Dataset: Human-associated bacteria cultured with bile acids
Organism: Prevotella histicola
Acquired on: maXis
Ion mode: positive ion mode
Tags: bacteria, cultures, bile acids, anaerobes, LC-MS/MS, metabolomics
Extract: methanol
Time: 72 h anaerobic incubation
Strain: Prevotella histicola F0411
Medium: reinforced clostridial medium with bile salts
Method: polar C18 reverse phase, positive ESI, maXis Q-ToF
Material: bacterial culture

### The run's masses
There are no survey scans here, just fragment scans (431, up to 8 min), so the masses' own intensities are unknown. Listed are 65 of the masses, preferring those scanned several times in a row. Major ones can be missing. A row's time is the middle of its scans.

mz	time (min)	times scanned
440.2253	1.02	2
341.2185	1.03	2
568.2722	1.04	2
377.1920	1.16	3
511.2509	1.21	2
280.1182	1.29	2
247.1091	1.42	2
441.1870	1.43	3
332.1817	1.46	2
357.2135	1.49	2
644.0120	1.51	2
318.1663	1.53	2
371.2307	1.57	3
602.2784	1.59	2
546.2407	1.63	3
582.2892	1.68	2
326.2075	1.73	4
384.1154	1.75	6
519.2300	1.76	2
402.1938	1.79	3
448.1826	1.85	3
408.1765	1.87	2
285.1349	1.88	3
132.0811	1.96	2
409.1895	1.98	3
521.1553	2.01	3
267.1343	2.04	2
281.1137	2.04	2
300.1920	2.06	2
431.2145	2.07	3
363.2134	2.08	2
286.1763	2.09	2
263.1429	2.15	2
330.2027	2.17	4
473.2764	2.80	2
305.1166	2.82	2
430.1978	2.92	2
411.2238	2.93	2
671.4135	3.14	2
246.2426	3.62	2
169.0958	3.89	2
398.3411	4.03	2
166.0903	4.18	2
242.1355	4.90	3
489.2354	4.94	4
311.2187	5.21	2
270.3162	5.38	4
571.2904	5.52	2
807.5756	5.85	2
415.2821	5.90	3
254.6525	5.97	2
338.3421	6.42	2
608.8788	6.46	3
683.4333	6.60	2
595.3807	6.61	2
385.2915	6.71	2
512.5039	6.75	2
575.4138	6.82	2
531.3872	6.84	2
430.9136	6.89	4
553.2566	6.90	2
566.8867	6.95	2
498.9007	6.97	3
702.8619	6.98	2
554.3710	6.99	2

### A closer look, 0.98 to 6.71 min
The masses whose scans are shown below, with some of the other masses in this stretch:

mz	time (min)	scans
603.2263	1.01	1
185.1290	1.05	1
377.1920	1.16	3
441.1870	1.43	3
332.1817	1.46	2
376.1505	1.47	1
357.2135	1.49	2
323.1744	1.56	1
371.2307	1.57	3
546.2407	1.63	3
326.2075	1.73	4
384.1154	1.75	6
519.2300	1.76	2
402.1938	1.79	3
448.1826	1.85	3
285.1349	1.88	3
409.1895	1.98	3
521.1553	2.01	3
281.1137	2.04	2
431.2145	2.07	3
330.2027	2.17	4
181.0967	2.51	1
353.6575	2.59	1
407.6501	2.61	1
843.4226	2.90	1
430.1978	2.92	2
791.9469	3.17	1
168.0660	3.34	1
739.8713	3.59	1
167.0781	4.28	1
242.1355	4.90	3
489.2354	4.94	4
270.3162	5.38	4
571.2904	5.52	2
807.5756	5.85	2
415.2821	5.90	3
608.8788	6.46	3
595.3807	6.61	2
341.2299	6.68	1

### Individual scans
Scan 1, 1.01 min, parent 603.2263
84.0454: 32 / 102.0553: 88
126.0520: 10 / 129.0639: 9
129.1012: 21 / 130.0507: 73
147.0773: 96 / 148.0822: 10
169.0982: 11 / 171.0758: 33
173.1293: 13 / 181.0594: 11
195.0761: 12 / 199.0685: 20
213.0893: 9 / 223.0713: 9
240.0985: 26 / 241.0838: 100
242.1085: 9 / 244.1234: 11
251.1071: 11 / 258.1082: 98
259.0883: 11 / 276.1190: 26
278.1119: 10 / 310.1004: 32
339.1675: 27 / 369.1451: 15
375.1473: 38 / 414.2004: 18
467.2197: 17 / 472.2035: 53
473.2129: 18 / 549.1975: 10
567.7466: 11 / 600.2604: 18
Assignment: Tentative composition C23H35N6O13+.
Assigned peaks:
84.0454: C4H6NO+
102.0553: C4H8NO2+
130.0507: C5H8NO3+
147.0773: C5H11N2O3+
171.0758: C7H11N2O3+
173.1293: C8H17N2O2+
181.0594: C6H7N5O2+•
195.0761: C9H11N2O3+
213.0893: C10H9N6+
223.0713: C10H11N2O4+
240.0985: C10H14N3O4+
241.0838: C11H9N6O+
242.1085: C5H16N5O6+
244.1234: C19H16+•
251.1071: C17H15O2+
258.1082: C10H16N3O5+
259.0883: C5H15N4O8+
276.1190: C10H18N3O6+
310.1004: C8H16N5O8+
369.1451: C20H21N2O5+
Possible structures for C23H34N6O13 [M+H]+ (probability):
7% CC(C)OC(=O)C1OCC(NC(=O)C2OCC(NC(=O)C3OCC(NC(=O)C4OCC(N=[N+]=[N-])C4O)C3O)C2O)C1O
4% CC(O)C(NC(=O)C(CC(=O)O)NC(=O)C1CCC(=O)N1)C(=O)NC(CCC(=O)O)C(=O)NC(CCC(N)=O)C(=O)O (in silico)
89% other

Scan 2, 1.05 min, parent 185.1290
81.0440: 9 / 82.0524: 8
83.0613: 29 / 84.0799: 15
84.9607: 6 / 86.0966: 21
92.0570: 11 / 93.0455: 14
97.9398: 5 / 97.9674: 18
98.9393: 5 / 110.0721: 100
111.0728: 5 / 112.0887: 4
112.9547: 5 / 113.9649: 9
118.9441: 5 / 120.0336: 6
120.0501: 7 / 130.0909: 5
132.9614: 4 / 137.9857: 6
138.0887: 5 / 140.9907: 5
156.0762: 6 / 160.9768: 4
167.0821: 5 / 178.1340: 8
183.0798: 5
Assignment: Tentative composition C9H17N2O2+.
Assigned peaks:
81.0440: C4H5N2+
83.0613: C4H7N2+
84.0799: C5H10N+
86.0966: C5H12N+
93.0455: C5H5N2+

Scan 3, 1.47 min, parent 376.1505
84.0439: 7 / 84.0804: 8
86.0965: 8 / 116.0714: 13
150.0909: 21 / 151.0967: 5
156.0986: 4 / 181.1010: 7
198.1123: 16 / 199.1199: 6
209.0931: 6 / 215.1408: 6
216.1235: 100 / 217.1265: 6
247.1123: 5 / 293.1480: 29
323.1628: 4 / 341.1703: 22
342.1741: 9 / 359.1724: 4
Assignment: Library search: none. Tentative formulas, best first: C18H22N3O6+ 0.54. Top candidate: [M+H]+ of C18H21N3O6. If C18H22N3O6+: fragment formulas: 293.1480 C15H21N2O4+, 216.1235 C10H18NO4+, 209.0931 C10H13N2O3+, 198.1123 C10H16NO3+, 181.1010 C14H13+, 150.0909 C9H12NO+, 116.0714 C5H10NO2+, 86.0965 C5H12N+, 84.0804 C5H10N+, 84.0439 C4H6NO+.

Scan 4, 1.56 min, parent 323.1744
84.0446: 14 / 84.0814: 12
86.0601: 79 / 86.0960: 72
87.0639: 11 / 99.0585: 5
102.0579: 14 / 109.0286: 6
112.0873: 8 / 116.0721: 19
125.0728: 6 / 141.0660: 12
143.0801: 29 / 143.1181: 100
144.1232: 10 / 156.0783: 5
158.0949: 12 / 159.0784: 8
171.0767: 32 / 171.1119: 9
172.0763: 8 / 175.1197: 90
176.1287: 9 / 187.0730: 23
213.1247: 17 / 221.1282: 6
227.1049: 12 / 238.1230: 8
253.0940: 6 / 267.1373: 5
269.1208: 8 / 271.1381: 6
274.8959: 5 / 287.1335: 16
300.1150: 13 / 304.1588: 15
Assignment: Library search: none. No formula scored well. Low-mass fragments fit 143.1181 C7H15N2O+, 109.0286 C6H5O2+, 86.0960 C5H12N+, 86.0601 C4H8NO+, 84.0814 C5H10N+, 84.0446 C4H6NO+. Often a marker: 86.0960 (leucine or isoleucine immonium); isomers are possible.

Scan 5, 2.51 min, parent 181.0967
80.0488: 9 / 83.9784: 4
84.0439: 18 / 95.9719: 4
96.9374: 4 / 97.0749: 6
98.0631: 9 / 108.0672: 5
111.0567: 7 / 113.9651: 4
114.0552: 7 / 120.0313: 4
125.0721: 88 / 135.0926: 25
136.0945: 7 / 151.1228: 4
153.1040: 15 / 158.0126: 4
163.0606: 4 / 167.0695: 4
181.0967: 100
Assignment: Tentative composition C9H13N2O2+.

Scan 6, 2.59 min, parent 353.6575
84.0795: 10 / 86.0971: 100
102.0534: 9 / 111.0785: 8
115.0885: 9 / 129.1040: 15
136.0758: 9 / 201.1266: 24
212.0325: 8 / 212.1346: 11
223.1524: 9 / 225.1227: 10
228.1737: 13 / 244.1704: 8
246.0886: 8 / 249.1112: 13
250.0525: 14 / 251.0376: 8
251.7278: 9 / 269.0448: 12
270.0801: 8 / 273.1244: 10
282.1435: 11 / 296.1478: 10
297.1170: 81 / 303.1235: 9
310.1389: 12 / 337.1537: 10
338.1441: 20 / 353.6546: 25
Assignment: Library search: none. No formula scored well. Low-mass fragments fit 136.0758 C8H10NO+, 86.0971 C5H12N+. Often a marker: 86.0971 (leucine or isoleucine immonium); isomers are possible.

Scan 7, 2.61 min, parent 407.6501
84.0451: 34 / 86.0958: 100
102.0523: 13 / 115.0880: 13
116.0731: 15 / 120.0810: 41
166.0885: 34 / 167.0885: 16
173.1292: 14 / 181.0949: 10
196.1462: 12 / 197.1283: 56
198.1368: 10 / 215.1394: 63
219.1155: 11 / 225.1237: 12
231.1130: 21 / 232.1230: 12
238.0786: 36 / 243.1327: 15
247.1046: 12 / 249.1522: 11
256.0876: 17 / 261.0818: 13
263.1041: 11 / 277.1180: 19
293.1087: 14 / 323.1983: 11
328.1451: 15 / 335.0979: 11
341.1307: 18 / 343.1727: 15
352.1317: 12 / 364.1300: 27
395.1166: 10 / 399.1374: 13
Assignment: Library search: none. No formula scored well. Low-mass fragments fit 120.0810 C8H10N+, 86.0958 C5H12N+, 84.0451 C4H6NO+. Often a marker: 120.0810 (phenylalanine immonium), 86.0958 (leucine or isoleucine immonium), 84.0451 (glutamate or glutamine fragment); isomers are possible.

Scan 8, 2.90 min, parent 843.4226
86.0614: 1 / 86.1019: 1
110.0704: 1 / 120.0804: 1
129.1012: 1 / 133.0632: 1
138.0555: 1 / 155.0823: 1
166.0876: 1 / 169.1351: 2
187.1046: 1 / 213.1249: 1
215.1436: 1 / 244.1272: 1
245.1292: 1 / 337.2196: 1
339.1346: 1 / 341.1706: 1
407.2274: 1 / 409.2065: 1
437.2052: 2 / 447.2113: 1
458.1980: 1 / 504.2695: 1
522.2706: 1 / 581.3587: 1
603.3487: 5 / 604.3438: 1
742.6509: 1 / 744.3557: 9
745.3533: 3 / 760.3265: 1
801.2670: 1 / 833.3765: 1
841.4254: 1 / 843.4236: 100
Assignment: Likely formula C38H60N8O12 ([M+Na]+, ion C38H60N8NaO12+). Another ion of the same compound would help confirm this.
Assigned peaks:
120.0804: C8H10N+
138.0555: C7H8NO2+
213.1249: C13H18NaO+
215.1436: C15H19O+
843.4236: C38H60N8NaO12+ (precursor)

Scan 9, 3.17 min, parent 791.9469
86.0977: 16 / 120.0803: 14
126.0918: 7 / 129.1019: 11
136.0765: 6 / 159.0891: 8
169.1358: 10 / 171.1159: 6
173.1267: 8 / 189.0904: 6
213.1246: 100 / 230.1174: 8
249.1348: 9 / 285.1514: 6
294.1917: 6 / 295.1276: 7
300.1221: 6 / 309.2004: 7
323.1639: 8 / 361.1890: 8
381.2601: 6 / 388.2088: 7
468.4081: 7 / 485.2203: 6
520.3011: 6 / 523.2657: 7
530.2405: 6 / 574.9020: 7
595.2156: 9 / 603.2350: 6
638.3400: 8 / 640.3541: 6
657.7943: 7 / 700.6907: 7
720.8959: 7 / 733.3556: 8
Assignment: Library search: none. No formula scored well. Low-mass fragments fit 136.0765 C8H10NO+, 126.0918 C7H12NO+, 120.0803 C8H10N+.

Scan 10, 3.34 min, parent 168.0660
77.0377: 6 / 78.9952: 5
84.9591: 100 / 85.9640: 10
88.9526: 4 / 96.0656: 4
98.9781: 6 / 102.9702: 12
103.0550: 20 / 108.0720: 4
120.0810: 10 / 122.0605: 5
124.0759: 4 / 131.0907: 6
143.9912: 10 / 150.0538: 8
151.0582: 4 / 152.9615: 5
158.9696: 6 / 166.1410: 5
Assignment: Tentative composition C8H10NO3+. Some main peaks are unassigned, so the spectrum may be mixed.

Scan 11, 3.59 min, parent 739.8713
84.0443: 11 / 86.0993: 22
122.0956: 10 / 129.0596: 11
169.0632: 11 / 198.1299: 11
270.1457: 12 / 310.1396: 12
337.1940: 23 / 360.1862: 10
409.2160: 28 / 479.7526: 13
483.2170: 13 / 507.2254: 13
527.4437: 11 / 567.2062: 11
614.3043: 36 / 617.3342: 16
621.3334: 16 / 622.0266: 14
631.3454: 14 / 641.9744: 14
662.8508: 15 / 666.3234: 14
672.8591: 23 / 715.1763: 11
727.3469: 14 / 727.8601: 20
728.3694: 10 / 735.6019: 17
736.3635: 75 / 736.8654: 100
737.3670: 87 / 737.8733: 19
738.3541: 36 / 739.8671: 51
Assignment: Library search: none. No formula scored well. Low-mass fragments fit 122.0956 C8H12N+, 84.0443 C4H6NO+.

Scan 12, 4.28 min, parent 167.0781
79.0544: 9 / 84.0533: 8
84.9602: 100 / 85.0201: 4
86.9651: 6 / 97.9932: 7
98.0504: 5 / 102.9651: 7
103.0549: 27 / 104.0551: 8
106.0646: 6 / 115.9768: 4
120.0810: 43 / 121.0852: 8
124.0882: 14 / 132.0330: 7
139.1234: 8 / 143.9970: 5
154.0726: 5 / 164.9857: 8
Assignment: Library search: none. No formula scored well. Low-mass fragments fit 120.0810 C8H10N+. Often a marker: 120.0810 (phenylalanine immonium); isomers are possible.

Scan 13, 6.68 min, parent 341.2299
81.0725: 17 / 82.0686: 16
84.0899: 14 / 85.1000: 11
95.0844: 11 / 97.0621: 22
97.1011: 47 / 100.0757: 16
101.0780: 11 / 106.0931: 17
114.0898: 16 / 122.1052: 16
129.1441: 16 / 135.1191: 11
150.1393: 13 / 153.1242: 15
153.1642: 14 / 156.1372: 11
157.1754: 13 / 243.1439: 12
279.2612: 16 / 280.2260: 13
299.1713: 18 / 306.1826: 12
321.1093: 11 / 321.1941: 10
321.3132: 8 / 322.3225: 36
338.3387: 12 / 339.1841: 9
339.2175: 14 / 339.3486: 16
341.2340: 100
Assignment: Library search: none. No formula scored well. Low-mass fragments fit 153.1642 C11H21+, 97.1011 C7H13+.

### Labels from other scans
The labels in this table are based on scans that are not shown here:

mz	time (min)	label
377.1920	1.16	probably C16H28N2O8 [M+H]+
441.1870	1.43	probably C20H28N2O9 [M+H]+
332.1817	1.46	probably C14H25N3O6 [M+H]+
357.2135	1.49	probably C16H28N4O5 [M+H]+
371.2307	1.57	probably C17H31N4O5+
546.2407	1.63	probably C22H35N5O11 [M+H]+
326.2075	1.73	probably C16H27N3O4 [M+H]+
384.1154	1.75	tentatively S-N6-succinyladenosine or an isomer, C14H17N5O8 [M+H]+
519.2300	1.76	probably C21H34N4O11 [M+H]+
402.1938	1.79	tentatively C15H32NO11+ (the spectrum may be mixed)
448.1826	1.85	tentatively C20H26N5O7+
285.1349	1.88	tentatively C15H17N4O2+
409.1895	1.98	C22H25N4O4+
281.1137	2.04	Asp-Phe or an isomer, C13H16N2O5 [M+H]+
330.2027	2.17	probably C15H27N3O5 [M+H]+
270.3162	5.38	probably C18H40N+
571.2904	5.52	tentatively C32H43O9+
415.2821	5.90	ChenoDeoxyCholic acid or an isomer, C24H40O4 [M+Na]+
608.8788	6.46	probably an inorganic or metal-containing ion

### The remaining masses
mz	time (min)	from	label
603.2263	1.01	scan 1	tentatively C23H35N6O13+
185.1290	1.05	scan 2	tentatively C9H17N2O2+
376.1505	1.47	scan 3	not assigned
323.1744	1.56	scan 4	not assigned
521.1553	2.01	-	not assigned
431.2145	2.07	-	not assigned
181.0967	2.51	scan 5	tentatively C9H13N2O2+
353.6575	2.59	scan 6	not assigned
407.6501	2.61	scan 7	not assigned
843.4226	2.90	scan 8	probably C38H60N8O12 [M+Na]+
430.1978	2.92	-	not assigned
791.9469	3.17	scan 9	not assigned
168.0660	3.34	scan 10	tentatively C8H10NO3+ (the spectrum may be mixed)
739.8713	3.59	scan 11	not assigned
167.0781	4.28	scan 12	not assigned
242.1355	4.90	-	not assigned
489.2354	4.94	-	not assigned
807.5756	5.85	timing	probably [2M+Na]+ of the molecule that gives 415.2821 (ChenoDeoxyCholic acid or an isomer)
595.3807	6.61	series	likely a PEG-type polymer or detergent, in a series 44.026 Da apart in neutral mass
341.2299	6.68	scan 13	not assigned

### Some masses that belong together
- At 5.90 min, 2 masses probably come from one molecule, ChenoDeoxyCholic acid or an isomer (C24H40O4): 415.2821 [M+Na]+ and 807.5756 [2M+Na]+.